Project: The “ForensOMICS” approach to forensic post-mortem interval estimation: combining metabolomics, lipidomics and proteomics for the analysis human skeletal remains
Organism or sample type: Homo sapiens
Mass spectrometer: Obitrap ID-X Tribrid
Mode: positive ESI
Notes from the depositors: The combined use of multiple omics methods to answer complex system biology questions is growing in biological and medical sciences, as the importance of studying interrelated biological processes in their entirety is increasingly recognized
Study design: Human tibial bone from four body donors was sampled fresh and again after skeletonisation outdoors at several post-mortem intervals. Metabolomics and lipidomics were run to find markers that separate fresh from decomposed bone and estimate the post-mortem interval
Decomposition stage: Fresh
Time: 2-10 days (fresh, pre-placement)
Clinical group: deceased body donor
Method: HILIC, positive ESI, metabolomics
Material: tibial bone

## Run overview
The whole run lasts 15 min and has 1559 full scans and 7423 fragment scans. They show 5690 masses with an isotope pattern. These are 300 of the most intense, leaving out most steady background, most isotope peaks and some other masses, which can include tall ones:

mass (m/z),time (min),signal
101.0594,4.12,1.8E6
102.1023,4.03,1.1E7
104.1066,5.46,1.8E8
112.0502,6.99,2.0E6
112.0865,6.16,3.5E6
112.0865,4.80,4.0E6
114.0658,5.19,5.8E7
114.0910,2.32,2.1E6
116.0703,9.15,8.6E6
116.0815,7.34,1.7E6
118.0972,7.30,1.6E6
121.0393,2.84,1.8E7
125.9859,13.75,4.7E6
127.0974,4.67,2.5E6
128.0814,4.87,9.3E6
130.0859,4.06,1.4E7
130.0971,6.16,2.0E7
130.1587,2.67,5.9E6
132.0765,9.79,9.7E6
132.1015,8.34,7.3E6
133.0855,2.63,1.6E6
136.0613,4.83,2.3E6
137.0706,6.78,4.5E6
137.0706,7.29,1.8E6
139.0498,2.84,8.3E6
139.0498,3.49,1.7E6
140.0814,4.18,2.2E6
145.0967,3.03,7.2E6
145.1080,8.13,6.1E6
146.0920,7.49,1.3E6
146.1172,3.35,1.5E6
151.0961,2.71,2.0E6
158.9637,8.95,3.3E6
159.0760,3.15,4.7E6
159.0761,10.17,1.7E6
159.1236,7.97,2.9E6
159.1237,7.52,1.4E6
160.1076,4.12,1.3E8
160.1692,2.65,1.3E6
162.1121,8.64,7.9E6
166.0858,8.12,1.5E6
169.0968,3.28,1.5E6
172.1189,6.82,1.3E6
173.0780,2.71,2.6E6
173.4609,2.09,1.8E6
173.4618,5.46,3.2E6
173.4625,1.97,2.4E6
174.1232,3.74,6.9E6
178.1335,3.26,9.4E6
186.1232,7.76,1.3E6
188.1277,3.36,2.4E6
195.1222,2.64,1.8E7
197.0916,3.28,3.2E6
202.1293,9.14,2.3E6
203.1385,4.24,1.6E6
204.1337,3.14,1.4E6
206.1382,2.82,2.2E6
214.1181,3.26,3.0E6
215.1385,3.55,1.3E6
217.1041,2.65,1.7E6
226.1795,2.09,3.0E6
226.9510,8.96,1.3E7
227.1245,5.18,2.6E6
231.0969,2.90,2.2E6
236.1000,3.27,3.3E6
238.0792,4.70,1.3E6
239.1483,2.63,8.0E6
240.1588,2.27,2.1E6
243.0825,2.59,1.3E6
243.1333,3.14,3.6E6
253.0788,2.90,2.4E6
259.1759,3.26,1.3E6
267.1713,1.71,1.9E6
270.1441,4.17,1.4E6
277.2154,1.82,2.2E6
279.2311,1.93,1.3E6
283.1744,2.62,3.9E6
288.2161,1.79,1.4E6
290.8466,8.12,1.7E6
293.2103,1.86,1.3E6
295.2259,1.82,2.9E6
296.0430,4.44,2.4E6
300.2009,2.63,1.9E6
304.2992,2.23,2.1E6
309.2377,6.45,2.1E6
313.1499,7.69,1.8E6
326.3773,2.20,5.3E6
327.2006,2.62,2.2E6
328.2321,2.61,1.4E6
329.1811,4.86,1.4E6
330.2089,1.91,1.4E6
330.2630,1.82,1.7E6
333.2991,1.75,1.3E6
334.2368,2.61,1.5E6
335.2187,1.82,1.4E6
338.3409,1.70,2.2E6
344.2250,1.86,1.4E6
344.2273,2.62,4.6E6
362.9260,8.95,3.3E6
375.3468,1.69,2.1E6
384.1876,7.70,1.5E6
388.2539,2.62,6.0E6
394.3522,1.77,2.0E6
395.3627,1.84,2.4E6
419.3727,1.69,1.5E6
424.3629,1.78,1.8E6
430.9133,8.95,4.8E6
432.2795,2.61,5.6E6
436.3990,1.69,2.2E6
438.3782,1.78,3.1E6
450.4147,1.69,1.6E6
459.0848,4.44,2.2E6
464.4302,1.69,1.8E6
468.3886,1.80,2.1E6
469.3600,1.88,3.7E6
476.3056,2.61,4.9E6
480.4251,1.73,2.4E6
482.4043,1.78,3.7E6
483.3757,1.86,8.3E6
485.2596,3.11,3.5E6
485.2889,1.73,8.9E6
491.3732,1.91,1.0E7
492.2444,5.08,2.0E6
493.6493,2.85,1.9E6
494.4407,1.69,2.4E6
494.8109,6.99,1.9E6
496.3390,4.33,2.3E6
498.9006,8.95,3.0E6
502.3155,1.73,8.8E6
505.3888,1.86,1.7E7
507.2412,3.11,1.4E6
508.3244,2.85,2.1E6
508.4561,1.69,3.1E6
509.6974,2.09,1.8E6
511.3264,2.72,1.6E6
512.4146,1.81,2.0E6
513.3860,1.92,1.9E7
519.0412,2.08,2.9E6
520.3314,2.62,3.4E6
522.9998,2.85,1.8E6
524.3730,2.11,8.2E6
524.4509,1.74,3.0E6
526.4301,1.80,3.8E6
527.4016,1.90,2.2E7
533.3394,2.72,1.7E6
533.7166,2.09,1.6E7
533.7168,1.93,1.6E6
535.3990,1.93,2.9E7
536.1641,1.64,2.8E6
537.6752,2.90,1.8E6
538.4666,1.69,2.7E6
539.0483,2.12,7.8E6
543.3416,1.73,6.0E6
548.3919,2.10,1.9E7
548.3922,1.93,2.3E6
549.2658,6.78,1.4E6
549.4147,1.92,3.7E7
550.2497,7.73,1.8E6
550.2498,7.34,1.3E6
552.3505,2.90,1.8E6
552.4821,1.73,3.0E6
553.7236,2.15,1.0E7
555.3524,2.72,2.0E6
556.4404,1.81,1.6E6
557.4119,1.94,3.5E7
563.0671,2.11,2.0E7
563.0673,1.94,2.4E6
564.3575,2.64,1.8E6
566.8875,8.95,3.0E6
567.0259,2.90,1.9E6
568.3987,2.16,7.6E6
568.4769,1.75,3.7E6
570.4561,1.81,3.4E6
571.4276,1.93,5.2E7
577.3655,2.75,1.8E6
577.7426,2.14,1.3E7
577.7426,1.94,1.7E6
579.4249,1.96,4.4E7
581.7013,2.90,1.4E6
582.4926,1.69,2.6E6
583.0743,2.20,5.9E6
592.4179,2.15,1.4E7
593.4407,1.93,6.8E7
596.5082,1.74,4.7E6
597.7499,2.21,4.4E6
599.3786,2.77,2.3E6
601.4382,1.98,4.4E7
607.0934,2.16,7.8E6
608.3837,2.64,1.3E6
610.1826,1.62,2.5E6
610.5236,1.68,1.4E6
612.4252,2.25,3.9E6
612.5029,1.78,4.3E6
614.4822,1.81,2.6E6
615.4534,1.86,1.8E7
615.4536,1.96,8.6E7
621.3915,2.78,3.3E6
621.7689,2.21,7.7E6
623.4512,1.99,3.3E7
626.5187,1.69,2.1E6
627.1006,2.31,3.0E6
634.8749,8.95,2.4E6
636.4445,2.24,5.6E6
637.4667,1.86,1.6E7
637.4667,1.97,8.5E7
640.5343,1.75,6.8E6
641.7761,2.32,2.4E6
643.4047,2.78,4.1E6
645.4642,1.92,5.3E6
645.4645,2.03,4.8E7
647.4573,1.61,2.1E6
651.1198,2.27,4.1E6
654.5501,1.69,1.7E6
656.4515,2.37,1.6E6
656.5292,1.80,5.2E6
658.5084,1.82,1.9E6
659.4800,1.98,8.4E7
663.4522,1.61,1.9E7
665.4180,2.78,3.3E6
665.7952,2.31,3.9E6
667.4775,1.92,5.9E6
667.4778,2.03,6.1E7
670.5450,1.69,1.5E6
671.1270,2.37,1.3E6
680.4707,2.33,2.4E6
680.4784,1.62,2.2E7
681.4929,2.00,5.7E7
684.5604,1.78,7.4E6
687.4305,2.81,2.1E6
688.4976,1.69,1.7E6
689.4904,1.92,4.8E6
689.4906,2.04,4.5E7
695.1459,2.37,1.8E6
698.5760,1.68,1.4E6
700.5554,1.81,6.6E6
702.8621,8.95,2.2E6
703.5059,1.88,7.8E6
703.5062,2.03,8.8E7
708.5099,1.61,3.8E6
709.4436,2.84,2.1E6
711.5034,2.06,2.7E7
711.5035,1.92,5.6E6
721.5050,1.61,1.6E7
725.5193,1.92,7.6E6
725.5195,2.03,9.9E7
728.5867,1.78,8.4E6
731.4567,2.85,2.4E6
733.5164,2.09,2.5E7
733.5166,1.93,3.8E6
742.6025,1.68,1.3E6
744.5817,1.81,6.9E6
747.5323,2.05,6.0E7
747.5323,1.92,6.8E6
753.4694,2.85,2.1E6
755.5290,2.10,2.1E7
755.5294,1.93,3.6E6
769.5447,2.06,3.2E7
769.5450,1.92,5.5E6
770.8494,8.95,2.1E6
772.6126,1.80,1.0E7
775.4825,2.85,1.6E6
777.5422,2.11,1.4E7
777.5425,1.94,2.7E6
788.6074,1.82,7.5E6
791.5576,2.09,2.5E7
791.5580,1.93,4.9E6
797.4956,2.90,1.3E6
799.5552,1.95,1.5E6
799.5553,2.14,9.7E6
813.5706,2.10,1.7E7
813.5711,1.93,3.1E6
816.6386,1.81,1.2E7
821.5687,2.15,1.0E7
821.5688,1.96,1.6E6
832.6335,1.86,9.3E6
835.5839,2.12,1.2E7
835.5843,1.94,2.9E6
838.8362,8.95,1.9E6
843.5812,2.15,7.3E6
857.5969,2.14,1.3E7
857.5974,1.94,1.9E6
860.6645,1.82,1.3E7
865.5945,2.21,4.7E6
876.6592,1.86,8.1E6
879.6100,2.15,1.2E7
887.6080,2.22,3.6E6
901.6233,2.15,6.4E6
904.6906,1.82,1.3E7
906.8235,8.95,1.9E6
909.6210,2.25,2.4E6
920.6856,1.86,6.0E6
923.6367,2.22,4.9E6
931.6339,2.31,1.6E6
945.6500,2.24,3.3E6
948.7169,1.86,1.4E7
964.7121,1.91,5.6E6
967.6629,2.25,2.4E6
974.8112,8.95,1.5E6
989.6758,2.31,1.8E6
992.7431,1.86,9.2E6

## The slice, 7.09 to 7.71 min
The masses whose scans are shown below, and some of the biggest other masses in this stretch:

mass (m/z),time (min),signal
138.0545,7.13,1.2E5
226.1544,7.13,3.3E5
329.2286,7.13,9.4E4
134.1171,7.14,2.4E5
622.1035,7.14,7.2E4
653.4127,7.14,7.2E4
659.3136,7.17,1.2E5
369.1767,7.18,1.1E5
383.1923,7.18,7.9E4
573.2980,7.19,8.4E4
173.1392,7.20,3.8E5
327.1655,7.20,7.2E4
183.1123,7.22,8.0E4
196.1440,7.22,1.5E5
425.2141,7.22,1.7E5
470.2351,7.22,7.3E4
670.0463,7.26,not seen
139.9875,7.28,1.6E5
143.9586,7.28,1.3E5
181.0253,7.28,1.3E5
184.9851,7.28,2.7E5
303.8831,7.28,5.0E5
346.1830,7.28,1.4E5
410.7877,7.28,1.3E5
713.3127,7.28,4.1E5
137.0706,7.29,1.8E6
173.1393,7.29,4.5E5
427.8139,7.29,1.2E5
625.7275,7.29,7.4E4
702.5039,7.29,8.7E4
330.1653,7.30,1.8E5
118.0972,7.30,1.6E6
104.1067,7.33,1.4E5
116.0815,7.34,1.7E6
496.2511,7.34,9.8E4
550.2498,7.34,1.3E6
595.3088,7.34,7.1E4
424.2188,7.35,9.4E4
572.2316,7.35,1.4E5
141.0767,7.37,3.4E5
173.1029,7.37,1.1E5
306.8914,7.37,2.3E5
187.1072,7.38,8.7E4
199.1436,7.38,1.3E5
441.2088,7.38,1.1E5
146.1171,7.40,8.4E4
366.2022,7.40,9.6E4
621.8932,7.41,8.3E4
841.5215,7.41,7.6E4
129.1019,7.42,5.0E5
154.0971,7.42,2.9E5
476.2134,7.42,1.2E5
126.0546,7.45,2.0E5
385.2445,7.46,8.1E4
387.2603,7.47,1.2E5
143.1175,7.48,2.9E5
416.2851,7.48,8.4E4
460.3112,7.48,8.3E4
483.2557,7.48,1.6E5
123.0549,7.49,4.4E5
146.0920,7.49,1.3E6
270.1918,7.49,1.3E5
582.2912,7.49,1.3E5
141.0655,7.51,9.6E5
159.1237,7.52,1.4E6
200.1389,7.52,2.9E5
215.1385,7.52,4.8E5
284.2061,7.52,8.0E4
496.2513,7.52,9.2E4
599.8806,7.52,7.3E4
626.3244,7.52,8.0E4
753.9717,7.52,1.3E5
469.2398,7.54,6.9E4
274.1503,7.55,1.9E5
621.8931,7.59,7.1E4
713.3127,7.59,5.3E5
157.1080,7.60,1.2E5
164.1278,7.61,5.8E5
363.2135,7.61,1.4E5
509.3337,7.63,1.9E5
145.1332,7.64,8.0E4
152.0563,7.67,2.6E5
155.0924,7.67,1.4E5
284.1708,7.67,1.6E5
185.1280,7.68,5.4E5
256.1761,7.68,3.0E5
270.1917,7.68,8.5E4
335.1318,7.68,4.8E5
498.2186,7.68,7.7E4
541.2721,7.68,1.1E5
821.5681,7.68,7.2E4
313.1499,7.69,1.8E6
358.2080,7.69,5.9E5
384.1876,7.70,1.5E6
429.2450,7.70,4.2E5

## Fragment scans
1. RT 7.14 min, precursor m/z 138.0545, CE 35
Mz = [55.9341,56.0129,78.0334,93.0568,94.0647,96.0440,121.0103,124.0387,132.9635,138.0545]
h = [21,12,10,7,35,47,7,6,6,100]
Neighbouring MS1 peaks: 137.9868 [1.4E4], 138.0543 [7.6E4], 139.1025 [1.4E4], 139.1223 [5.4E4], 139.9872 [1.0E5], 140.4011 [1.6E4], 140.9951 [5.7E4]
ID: Composition C7H8NO2+; not identified further. (p = 1.00).
Fragment ions: 138.0545 = precursor | 124.0387 = C6H6NO2+ (loss of CH2) | 96.0440 = C5H6NO+ (loss of C2H2O) | 94.0647 = C6H8N+ (loss of CO2) | 93.0568 = C6H7N+• | 78.0334 = C5H4N+ (loss of C2H4O2) | 56.0129 = C2H2NO+ (loss of C5H6O)

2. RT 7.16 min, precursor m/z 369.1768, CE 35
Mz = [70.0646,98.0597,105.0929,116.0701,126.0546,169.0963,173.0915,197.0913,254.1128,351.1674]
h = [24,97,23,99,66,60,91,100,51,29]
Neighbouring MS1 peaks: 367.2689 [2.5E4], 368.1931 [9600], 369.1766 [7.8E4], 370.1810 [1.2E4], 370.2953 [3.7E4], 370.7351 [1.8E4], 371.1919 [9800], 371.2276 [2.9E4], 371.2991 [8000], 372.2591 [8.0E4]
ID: Likely formula C16H24N4O6 ([M+H]+, ion C16H25N4O6+). (p = 0.93).
Chance of each structure for C16H24N4O6 [M+H]+: CC(NC(=O)C1CCCN1C=O)C(=O)NCC(=O)N1CCCC1C(=O)O (in silico): 0.22 | other: 0.78
Fragment ions: 254.1128 = C11H16N3O4+ | 197.0913 = C9H13N2O3+ | 173.0915 = C7H13N2O3+ | 169.0963 = C8H13N2O2+ | 126.0546 = C6H8NO2+ | 116.0701 = C5H10NO2+ | 98.0597 = C5H8NO+ | 70.0646 = C4H8N+

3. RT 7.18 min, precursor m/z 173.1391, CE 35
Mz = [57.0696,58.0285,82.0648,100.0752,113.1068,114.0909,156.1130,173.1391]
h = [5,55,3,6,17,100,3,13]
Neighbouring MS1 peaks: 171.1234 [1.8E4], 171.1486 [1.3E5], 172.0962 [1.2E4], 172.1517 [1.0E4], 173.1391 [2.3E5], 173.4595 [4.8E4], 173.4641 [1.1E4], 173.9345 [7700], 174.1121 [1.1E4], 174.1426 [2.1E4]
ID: Likely formula C7H16N4O ([M+H]+, ion C7H17N4O+). (p = 0.99). Likely class: Carboxylic acids and derivatives.
Chance of each structure for C7H16N4O [M+H]+: 5-(diaminomethylideneamino)-N-methylpentanamide, CNC(=O)CCCCN=C(N)N: 0.43 | other: 0.57
Fragment ions: 173.1391 = precursor | 114.0909 = C6H12NO+ (loss of CH5N3) | 113.1068 = C6H13N2+ (loss of CH4N2O) | 100.0752 = C5H10NO+ (loss of C2H7N3) | 58.0285 = C2H4NO+ | 57.0696 = C4H9+

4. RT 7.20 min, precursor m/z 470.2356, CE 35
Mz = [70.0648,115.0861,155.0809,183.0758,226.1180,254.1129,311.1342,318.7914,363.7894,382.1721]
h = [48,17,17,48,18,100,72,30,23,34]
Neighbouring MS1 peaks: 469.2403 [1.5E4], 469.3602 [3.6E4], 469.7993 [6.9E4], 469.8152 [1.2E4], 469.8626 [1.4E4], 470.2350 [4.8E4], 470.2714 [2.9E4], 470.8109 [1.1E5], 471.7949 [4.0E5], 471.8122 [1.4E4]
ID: Not annotated. The spectrum may be mixed.

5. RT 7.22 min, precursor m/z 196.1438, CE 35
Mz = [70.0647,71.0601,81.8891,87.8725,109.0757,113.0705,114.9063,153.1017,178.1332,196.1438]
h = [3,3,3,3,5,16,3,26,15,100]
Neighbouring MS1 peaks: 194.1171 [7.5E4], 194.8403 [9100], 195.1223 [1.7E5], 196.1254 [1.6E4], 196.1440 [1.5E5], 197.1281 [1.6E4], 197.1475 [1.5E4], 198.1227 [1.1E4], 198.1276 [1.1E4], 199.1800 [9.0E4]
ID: Likely formula C10H17N3O ([M+H]+, ion C10H18N3O+). (p = 0.90).
Fragment ions: 196.1438 = precursor | 178.1332 = C10H16N3+ (loss of H2O) | 153.1017 = C8H13N2O+ (loss of C2H5N) | 113.0705 = C5H9N2O+ (loss of C5H9N) | 109.0757 = C6H9N2+ (loss of C4H9NO) | 71.0601 = C3H7N2+ | 70.0647 = C4H8N+

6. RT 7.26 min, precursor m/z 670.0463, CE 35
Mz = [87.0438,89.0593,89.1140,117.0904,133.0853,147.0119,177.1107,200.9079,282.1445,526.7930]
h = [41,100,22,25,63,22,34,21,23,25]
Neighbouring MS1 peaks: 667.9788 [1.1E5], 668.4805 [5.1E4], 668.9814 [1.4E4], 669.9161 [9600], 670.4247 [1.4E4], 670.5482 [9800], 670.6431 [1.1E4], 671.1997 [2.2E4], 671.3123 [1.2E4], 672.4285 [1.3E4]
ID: No annotation.

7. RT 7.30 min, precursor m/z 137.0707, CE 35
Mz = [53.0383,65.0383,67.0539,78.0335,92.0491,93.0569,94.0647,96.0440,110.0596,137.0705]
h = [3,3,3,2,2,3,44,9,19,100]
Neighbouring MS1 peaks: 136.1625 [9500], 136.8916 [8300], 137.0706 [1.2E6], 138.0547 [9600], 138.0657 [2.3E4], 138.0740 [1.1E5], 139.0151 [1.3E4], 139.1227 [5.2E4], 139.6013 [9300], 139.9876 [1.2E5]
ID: 1-Methylnicotinamide, C7H9N2O, [M]+, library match (level 2). SMILES C[n+]1cccc(C(N)=O)c1. Class: Organoheterocyclic compounds > Pyridines and derivatives.
Fragment ions: 137.0705 = precursor | 110.0596 = C6H8NO+ (loss of HCN) | 96.0440 = C5H6NO+ (loss of C2H3N) | 94.0647 = C6H8N+ (loss of HNCO) | 92.0491 = C6H6N+ (loss of CH3NO) | 78.0335 = C5H4N+ (loss of C2H5NO) | 67.0539 = C5H7+ (loss of C2H2N2O) | 65.0383 = C5H5+ (loss of C2H4N2O) | 53.0383 = C4H5+ (loss of C3H4N2O)

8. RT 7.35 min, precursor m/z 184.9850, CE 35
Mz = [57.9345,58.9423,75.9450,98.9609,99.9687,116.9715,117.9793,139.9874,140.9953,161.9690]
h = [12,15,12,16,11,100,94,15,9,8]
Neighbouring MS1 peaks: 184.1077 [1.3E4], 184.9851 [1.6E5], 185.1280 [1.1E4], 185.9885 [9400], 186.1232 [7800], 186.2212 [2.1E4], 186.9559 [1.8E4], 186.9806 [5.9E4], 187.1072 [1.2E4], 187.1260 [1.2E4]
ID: Likely inorganic or metal-containing ion. (p = 0.80)

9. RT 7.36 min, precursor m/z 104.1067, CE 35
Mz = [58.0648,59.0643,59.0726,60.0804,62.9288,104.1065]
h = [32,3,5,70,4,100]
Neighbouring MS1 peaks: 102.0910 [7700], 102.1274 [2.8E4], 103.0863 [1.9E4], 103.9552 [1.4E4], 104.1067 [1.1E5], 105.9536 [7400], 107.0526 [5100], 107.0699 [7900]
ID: [M]+ of C5H14NO; best candidate, uncertain: Choline, C[N+](C)(C)CCO. (p = 0.58). Likely class: Organonitrogen compounds.
Chance of each structure for C5H14NO [M]+: Choline, C[N+](C)(C)CCO: 0.58 | other: 0.42
Fragment ions: 104.1065 = precursor | 60.0804 = C3H10N+ (loss of C2H4O) | 58.0648 = C3H8N+ (loss of C2H6O)

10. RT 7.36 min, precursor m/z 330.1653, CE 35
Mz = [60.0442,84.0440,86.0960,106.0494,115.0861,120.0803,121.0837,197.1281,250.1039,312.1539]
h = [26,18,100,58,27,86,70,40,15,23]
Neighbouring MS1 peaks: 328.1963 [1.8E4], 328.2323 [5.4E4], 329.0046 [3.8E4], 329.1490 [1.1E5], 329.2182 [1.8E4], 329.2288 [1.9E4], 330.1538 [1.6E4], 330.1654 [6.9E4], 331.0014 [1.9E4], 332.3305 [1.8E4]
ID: Composition C14H24N3O6+; not identified further. (p = 0.98). Likely class: Carboxylic acids and derivatives. This scan alone may not settle the call.
Chance of each structure: Glu-Leu-Ser, CC(C)CC(NC(=O)C(N)CCC(=O)O)C(=O)NC(CO)C(=O)O as [M+H-H2O]+: 0.11 | CC(C)CC(NC(=O)C1CCC(=O)N1)C(=O)NC(CO)C(=O)O as [M+H]+ (in silico): 0.07 | Glu-Ile-Ser, CCC(C)C(NC(=O)C(N)CCC(=O)O)C(=O)NC(CO)C(=O)O as [M+H-H2O]+: 0.03 | other: 0.79
Fragment ions: 312.1539 = C14H22N3O5+ (loss of H2O) | 197.1281 = C10H17N2O2+ | 120.0803 = C8H10N+ | 115.0861 = C5H11N2O+ | 106.0494 = C3H8NO3+ | 86.0960 = C5H12N+ | 84.0440 = C4H6NO+ | 60.0442 = C2H6NO+

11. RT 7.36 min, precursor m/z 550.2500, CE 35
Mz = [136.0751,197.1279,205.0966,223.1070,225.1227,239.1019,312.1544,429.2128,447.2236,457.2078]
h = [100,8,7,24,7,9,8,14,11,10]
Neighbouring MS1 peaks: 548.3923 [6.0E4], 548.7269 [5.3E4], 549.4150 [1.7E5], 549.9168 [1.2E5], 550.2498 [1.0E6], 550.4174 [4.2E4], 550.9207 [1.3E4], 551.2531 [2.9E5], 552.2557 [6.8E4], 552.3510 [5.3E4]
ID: Likely formula C25H35N5O9 ([M+H]+, ion C25H36N5O9+). (p = 0.99). Likely class: Polypeptides.
Chance of each structure for C25H35N5O9 [M+H]+: CC(C)CC(NC(=O)C1CCC(=O)N1)C(=O)NC(CO)C(=O)NC(Cc1ccc(O)cc1)C(=O)NCC(=O)O (in silico): 0.12 | CCC(C)C(NC(=O)C1CCC(=O)N1)C(=O)NC(CO)C(=O)NC(Cc1ccc(O)cc1)C(=O)NCC(=O)O (in silico): 0.04 | other: 0.84
Fragment ions: 312.1544 = C14H22N3O5+ | 239.1019 = C11H15N2O4+ | 225.1227 = C11H17N2O3+ | 223.1070 = C11H15N2O3+ | 205.0966 = C11H13N2O2+ | 197.1279 = C10H17N2O2+ | 136.0751 = C8H10NO+

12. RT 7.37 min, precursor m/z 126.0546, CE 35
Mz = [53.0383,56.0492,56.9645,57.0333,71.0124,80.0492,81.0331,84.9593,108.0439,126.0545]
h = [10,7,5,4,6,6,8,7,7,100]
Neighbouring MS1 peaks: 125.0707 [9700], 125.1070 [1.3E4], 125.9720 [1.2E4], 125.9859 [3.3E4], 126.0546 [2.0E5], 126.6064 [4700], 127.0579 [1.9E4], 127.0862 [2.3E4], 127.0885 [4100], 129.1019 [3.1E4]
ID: Likely formula C6H7NO2 ([M+H]+, ion C6H8NO2+). (p = 0.76).
Chance of each structure for C6H7NO2 [M+H]+: 2-methyl-4H-1,4-oxazepin-5-one, CC1=CNC(=O)C=CO1: 0.05 | 5-hydroxy-2-methyl-3H-pyridin-4-one, CC1=NC=C(O)C(=O)C1: 0.04 | 5-hydroxy-6-methyl-3H-pyridin-4-one, CC1=C(O)C(=O)CC=N1: 0.03 | other: 0.88
Fragment ions: 126.0545 = precursor | 108.0439 = C6H6NO+ (loss of H2O) | 81.0331 = C5H5O+ (loss of CH3NO) | 80.0492 = C5H6N+ (loss of CH2O2) | 71.0124 = C3H3O2+ (loss of C3H5N) | 57.0333 = C3H5O+ (loss of C3H3NO) | 56.0492 = C3H6N+ (loss of C3H2O2) | 53.0383 = C4H5+ (loss of C2H3NO2)

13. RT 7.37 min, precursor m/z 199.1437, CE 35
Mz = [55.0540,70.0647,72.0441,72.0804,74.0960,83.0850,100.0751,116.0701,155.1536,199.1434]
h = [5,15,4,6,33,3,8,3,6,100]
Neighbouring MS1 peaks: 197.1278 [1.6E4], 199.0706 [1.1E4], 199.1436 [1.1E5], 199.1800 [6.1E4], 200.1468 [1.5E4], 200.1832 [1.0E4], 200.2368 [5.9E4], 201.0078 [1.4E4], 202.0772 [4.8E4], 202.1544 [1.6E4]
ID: Composition C10H19N2O2+; not identified further. (p = 0.98).
Fragment ions: 199.1434 = precursor | 155.1536 = C9H19N2+ (loss of CO2) | 116.0701 = C5H10NO2+ (loss of C5H9N) | 100.0751 = C5H10NO+ (loss of C5H9NO) | 83.0850 = C6H11+ | 74.0960 = C4H12N+ | 72.0804 = C4H10N+ | 72.0441 = C3H6NO+ | 70.0647 = C4H8N+ | 55.0540 = C4H7+

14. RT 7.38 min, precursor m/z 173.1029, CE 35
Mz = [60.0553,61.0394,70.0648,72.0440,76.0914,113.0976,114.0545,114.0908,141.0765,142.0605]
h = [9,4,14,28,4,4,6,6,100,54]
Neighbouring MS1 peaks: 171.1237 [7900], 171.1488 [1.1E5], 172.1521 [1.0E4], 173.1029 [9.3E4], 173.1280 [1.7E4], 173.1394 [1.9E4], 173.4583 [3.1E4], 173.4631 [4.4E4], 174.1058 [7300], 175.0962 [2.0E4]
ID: Composition C6H13N4O2+; not identified further. (p = 0.99).
Fragment ions: 142.0605 = C5H8N3O2+ (loss of CH5N) | 141.0765 = C5H9N4O+ (loss of CH4O) | 114.0545 = C5H8NO2+ (loss of CH5N3) | 72.0440 = C3H6NO+ | 70.0648 = C4H8N+

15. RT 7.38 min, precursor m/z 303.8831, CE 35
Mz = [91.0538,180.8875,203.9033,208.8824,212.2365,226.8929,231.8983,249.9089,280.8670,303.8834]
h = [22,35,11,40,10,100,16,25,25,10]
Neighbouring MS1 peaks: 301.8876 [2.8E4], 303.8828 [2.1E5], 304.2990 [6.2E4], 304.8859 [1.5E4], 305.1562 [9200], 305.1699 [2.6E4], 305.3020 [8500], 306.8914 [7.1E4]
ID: Likely inorganic or metal-containing ion. (p = 0.80)

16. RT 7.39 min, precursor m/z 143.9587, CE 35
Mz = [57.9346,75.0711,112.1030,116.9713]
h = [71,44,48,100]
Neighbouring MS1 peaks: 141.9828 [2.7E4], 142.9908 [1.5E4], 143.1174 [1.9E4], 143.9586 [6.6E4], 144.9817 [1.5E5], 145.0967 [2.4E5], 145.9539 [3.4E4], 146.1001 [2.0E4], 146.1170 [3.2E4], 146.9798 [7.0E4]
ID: Likely inorganic or metal-containing ion. This scan alone may not settle the call. (p = 0.78)

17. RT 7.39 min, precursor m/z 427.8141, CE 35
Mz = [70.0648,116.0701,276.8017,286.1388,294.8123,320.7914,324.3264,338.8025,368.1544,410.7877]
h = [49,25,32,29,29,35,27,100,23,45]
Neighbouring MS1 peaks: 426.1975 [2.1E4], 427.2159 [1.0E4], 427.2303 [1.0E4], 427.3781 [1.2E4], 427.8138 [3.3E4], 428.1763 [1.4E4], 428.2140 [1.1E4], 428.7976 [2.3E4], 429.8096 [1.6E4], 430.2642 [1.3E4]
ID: Best ion formula, uncertain: C7H4BrKNO9S2+. This scan alone may not settle the call. Much of the strong signal is not assigned to this ion. The spectrum may be mixed.

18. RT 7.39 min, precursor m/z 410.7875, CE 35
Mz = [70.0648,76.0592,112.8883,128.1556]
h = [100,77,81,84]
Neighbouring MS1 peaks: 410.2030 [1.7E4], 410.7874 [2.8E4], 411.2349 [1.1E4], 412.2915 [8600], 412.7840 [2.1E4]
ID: Likely inorganic or metal-containing ion. This scan alone may not settle the call. (p = 0.78) The spectrum may be mixed.

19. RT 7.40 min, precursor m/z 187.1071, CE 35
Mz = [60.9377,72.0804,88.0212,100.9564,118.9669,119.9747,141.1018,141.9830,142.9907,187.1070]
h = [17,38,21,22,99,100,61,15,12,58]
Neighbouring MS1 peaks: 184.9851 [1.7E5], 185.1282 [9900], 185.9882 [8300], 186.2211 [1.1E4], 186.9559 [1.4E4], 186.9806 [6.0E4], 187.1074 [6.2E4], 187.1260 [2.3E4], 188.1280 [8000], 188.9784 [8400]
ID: Neutral losses: CH2O2 to 141.1018. The spectrum may be mixed.

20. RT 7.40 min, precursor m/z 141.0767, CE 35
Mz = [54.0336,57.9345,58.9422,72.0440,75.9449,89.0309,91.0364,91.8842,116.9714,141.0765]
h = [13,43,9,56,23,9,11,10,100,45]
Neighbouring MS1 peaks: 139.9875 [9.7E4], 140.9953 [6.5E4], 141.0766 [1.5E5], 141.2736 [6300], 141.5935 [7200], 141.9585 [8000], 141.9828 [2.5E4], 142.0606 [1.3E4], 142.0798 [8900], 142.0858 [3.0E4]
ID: Best ion formula, uncertain: C5H9N4O+. This scan alone may not settle the call. Much of the strong signal is not assigned to this ion.

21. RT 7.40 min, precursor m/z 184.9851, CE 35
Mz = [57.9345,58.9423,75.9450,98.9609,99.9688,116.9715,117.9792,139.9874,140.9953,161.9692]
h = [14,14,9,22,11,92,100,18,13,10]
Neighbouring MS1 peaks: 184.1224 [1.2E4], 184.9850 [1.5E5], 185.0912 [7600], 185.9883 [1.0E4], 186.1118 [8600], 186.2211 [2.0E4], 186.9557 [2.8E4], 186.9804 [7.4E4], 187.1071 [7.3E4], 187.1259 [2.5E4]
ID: Likely inorganic or metal-containing ion. (p = 0.80)

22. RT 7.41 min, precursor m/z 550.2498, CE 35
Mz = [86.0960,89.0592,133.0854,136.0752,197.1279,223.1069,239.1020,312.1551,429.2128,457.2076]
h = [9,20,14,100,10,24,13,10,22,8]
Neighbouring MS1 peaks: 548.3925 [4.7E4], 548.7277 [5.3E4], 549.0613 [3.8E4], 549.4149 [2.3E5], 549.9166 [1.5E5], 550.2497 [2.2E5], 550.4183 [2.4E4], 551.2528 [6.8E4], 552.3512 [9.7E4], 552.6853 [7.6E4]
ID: Likely formula C25H35N5O9 ([M+H]+, ion C25H36N5O9+). (p = 0.89). Likely class: Polypeptides.
Fragment ions: 457.2076 = C23H29N4O6+ (loss of C2H7NO3) | 239.1020 = C11H15N2O4+ | 223.1069 = C11H15N2O3+ | 197.1279 = C10H17N2O2+ | 136.0752 = C8H10NO+ | 133.0854 = C6H13O3+ | 89.0592 = C4H9O2+ | 86.0960 = C5H12N+

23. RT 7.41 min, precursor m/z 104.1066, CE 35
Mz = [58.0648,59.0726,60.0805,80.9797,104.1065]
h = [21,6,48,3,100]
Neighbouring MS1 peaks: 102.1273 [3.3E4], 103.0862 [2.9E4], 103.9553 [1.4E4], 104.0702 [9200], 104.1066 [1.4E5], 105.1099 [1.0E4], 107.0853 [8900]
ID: [M]+ of C5H14NO; best candidate, uncertain: Choline, C[N+](C)(C)CCO. (p = 0.58). Likely class: Organonitrogen compounds.
Chance of each structure for C5H14NO [M]+: Choline, C[N+](C)(C)CCO: 0.58 | other: 0.42
Fragment ions: 104.1065 = precursor | 60.0805 = C3H10N+ (loss of C2H4O) | 58.0648 = C3H8N+ (loss of C2H6O)

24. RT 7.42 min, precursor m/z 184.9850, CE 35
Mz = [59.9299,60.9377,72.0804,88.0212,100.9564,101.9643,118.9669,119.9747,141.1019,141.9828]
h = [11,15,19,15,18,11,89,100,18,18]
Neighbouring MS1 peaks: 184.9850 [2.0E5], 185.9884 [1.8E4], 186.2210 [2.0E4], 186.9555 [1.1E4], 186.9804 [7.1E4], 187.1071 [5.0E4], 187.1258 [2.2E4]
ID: Likely inorganic or metal-containing ion. (p = 0.80)

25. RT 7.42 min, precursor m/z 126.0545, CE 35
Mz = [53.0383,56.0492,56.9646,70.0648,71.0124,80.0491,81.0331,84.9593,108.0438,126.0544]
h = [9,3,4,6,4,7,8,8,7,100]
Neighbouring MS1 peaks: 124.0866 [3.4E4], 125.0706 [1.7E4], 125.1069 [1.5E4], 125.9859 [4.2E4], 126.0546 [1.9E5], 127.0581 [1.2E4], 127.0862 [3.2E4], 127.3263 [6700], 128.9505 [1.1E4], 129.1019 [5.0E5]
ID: Likely formula C6H7NO2 ([M+H]+, ion C6H8NO2+). (p = 0.76).
Chance of each structure for C6H7NO2 [M+H]+: 2-methyl-4H-1,4-oxazepin-5-one, CC1=CNC(=O)C=CO1: 0.05 | 5-hydroxy-2-methyl-3H-pyridin-4-one, CC1=NC=C(O)C(=O)C1: 0.04 | 5-hydroxy-6-methyl-3H-pyridin-4-one, CC1=C(O)C(=O)CC=N1: 0.03 | other: 0.88
Fragment ions: 126.0544 = precursor | 108.0438 = C6H6NO+ (loss of H2O) | 81.0331 = C5H5O+ (loss of CH3NO) | 80.0491 = C5H6N+ (loss of CH2O2) | 71.0124 = C3H3O2+ (loss of C3H5N) | 70.0648 = C4H8N+ (loss of C2O2) | 56.0492 = C3H6N+ (loss of C3H2O2) | 53.0383 = C4H5+ (loss of C2H3NO2)

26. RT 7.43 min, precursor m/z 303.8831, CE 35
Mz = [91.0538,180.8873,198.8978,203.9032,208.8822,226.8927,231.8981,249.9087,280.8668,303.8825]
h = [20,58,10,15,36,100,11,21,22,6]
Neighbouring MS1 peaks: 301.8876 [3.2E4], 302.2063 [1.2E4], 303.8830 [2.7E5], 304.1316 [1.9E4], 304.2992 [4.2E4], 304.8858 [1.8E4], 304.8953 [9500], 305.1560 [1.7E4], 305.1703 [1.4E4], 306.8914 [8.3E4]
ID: Likely inorganic or metal-containing ion. (p = 0.80)

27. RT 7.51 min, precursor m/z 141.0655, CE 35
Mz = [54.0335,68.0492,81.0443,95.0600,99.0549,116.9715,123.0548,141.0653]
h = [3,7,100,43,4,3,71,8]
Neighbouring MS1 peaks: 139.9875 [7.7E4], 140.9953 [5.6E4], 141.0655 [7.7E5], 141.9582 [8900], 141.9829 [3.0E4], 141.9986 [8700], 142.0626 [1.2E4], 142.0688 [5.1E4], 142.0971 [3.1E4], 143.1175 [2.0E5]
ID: Likely imidazole propionate, O=C(O)CCc1c[nH]cn1 (C6H8N2O2, [M+H]+). (p = 0.70). Likely class: Azoles.
Chance of each structure for C6H8N2O2 [M+H]+: imidazole propionate, O=C(O)CCc1c[nH]cn1: 0.70 | other: 0.30
Fragment ions: 141.0653 = precursor | 123.0548 = C6H7N2O+ (loss of H2O) | 99.0549 = C4H7N2O+ (loss of C2H2O) | 95.0600 = C5H7N2+ (loss of CH2O2) | 81.0443 = C4H5N2+ from *Cc1c[nH]cn1 | 68.0492 = C4H6N+ (loss of C2H3NO2)

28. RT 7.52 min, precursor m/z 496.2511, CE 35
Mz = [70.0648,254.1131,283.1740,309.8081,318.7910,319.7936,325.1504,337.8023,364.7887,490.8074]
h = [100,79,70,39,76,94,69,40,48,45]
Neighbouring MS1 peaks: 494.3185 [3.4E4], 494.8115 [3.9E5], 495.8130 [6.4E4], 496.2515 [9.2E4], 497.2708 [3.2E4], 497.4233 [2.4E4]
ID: Unassigned.

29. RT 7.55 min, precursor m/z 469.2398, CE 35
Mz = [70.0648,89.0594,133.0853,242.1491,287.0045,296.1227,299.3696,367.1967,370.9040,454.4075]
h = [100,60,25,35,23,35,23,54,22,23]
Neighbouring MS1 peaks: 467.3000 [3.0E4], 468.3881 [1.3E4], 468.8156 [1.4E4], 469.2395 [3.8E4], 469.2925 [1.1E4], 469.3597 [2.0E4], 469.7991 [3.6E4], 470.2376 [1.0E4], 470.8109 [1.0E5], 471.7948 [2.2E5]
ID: No confident match or formula. The spectrum may be mixed.

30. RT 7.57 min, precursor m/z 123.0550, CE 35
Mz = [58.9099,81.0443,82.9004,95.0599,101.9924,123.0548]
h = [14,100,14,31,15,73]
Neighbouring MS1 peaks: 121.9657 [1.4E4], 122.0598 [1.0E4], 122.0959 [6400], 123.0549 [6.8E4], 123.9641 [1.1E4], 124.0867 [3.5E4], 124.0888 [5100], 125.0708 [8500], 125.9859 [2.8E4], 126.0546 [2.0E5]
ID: Elutes with scan 27, and together they fit one molecule, C6H8N2O2, as [M+H]+ there and [M+H-H2O]+ here. Without that clue: [M+H]+ of C6H6N2O; best candidate, uncertain: 2-Acetylpyrazine, CC(=O)c1cnccn1. (p = 0.57).
Chance of each structure: 2-Acetylpyrazine, CC(=O)c1cnccn1 as [M+H]+: 0.57 | 1-pyrazin-2-ylethenol, C=C(O)c1cnccn1 as [M+H]+: 0.11 | imidazole propionate, O=C(O)CCc1c[nH]cn1 as [M+H-H2O]+: 0.04 | other: 0.28
Fragment ions: 123.0548 = precursor | 95.0599 = C5H7N2+ (loss of CO) | 81.0443 = C4H5N2+ (loss of C2H2O)

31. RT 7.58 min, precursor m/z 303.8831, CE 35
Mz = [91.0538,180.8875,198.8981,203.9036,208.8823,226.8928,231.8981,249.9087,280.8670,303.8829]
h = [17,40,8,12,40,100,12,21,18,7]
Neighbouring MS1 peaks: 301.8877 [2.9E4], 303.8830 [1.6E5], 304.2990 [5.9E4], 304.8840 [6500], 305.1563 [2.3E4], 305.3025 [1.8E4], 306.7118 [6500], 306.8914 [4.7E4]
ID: Likely inorganic or metal-containing ion. (p = 0.80)

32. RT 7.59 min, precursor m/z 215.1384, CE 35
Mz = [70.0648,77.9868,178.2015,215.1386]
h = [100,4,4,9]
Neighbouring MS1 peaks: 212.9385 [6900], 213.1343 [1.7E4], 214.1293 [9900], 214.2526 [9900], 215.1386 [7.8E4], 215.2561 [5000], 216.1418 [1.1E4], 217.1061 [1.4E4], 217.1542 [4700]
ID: Best ion formula, uncertain: C10H19N2O3+. (p = 0.62). Likely class: Carboxylic acids and derivatives.
Chance of each structure for C10H18N2O3 [M+H]+: H-Pro-Val-OH, CC(C)C(NC(=O)C1CCCN1)C(=O)O: 0.14 | other: 0.86
Fragment ions: 215.1386 = precursor | 70.0648 = C4H8N+

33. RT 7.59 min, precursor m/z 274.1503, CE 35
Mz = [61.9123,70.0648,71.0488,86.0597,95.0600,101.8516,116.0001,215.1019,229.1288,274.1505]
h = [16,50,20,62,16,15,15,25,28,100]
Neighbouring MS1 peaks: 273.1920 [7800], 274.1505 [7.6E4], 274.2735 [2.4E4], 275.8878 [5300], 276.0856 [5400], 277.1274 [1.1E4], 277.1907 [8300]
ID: Likely formula C10H19N5O4 ([M+H]+, ion C10H20N5O4+). (p = 0.86). Likely class: Carboxylic acids and derivatives.
Fragment ions: 274.1505 = precursor | 229.1288 = C9H17N4O3+ (loss of CH3NO) | 215.1019 = C9H15N2O4+ (loss of CH5N3) | 95.0600 = C5H7N2+ | 86.0597 = C4H8NO+ | 71.0488 = C4H7O+ | 70.0648 = C4H8N+

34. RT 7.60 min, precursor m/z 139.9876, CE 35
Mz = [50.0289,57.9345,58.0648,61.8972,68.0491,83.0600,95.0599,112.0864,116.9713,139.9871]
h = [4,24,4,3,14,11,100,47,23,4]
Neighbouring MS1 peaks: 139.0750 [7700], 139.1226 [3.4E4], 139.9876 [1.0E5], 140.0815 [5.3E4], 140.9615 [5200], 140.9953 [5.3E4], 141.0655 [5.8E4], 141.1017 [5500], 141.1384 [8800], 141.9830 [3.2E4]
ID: Likely inorganic or metal-containing ion. This scan alone may not settle the call. (p = 0.78)

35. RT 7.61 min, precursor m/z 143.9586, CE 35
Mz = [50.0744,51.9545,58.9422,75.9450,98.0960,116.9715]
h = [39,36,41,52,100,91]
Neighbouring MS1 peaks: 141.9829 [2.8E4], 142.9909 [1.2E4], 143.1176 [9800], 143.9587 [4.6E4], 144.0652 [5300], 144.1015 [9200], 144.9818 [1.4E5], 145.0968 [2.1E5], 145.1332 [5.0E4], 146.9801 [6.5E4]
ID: Likely inorganic or metal-containing ion. (p = 0.80)

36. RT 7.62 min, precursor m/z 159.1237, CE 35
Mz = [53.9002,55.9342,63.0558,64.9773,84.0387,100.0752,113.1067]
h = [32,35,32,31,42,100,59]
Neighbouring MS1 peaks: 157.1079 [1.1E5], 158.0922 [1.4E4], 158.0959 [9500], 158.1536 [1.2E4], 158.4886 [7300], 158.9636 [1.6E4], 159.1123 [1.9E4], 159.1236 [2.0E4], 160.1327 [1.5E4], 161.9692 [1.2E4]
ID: Best ion formula, uncertain: C6H15N4O+. The spectrum may be mixed.

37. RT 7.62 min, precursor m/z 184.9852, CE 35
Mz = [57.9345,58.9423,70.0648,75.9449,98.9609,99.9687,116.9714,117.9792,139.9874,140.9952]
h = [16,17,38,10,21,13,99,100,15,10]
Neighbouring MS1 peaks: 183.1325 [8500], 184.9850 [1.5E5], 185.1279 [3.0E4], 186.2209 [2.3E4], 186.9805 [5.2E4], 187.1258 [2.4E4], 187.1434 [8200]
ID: Likely inorganic or metal-containing ion. (p = 0.80)

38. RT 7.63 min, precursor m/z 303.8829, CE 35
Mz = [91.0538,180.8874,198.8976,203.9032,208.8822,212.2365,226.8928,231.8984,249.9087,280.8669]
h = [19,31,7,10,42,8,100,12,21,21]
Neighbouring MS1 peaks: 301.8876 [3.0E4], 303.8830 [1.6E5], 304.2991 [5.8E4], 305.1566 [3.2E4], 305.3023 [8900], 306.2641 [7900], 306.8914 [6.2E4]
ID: Likely inorganic or metal-containing ion. (p = 0.80)

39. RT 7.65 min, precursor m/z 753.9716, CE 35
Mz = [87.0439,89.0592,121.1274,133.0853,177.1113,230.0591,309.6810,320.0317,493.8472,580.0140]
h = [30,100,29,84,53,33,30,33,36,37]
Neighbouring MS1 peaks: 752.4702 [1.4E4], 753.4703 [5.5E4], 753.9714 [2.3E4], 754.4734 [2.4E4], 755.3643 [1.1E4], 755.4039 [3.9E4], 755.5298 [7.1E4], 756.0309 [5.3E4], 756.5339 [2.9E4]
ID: No annotation. The spectrum may be mixed.

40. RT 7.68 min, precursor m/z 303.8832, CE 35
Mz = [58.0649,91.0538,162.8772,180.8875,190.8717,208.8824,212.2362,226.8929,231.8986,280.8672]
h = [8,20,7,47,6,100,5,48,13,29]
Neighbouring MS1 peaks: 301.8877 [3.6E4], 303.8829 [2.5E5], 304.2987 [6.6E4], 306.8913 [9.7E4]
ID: Likely inorganic or metal-containing ion. (p = 0.80)

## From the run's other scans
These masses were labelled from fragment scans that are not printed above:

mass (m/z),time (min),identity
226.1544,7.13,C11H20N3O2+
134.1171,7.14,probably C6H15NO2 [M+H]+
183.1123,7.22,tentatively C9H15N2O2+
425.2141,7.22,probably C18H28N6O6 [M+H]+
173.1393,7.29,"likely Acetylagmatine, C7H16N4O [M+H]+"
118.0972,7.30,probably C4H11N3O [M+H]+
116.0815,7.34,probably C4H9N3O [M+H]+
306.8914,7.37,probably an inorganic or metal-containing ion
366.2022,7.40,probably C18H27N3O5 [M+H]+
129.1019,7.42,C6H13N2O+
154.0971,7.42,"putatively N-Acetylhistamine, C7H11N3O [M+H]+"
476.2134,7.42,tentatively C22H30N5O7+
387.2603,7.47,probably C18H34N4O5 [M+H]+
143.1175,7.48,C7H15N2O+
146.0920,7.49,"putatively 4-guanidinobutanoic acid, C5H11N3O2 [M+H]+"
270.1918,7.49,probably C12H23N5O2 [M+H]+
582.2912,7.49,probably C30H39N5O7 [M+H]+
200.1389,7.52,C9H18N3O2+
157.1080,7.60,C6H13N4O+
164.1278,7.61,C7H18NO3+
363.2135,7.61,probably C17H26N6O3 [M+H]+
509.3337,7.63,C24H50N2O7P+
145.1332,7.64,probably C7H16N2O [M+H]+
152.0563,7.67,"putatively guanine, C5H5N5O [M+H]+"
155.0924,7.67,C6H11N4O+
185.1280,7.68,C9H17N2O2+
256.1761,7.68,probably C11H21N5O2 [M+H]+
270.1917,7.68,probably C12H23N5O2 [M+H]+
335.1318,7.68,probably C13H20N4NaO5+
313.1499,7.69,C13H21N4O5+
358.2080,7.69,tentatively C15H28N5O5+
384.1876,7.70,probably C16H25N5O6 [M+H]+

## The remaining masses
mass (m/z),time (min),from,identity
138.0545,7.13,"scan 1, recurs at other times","C7H8NO2+ (perhaps background, or a peak's tail)"
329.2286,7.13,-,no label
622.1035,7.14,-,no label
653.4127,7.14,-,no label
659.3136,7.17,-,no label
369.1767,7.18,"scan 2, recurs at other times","probably C16H24N4O6 [M+H]+ (perhaps background, or a peak's tail)"
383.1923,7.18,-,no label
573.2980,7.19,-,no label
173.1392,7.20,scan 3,probably C7H16N4O [M+H]+
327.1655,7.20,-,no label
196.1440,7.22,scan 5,probably C10H17N3O [M+H]+
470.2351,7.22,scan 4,no label
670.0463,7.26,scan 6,no label
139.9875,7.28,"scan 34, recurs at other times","probably an inorganic or metal-containing ion (perhaps background, or a peak's tail)"
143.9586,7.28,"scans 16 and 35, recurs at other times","probably an inorganic or metal-containing ion (perhaps background, or a peak's tail)"
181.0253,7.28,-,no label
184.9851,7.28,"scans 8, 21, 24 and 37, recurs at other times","probably an inorganic or metal-containing ion (perhaps background, or a peak's tail)"
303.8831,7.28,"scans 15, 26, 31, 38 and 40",probably an inorganic or metal-containing ion
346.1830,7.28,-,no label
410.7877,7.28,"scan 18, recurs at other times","probably an inorganic or metal-containing ion (perhaps background, or a peak's tail)"
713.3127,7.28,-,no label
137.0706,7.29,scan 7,"putatively 1-Methylnicotinamide, C7H9N2O [M]+"
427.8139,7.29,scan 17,tentatively C7H4BrKNO9S2+ (the spectrum may be mixed)
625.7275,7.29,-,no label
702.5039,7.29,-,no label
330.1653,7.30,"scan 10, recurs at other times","probably C14H24N3O6+ (perhaps background, or a peak's tail)"
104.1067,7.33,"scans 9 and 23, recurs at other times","tentatively Choline, C5H14NO [M]+ (perhaps background, or a peak's tail)"
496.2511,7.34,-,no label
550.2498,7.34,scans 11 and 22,probably C25H35N5O9 [M+H]+
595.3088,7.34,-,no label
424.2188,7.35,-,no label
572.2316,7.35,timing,probably [M+Na]+ of the molecule that gives 550.2498 (C25H35N5O9)
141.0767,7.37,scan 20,tentatively C5H9N4O+ (the spectrum may be mixed)
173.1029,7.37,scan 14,C6H13N4O2+
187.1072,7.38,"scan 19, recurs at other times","no label (perhaps background, or a peak's tail)"
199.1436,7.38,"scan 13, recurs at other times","C10H19N2O2+ (perhaps background, or a peak's tail)"
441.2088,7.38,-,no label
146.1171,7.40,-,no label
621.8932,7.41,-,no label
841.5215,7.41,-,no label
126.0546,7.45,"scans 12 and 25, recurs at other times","probably C6H7NO2 [M+H]+ (perhaps background, or a peak's tail)"
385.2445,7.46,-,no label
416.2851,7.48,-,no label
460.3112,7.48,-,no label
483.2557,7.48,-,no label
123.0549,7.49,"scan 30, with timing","tentatively 2-Acetylpyrazine, C6H6N2O [M+H]+, though it may just be [M+H-H2O]+ of the molecule that gives 141.0655 (likely imidazole propionate)"
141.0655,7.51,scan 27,"likely imidazole propionate, C6H8N2O2 [M+H]+"
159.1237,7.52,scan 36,tentatively C6H15N4O+ (the spectrum may be mixed)
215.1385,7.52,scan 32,tentatively C10H19N2O3+
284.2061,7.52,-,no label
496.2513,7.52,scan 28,no label
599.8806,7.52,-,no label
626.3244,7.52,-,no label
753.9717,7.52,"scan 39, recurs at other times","no label (perhaps background, or a peak's tail)"
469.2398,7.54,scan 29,no label
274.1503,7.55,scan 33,probably C10H19N5O4 [M+H]+
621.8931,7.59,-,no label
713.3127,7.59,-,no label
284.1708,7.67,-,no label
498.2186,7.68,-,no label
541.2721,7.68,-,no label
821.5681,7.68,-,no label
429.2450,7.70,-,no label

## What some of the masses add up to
- At 7.34 min, 2 masses probably come from one molecule, C25H35N5O9: 550.2498 [M+H]+ and 572.2316 [M+Na]+.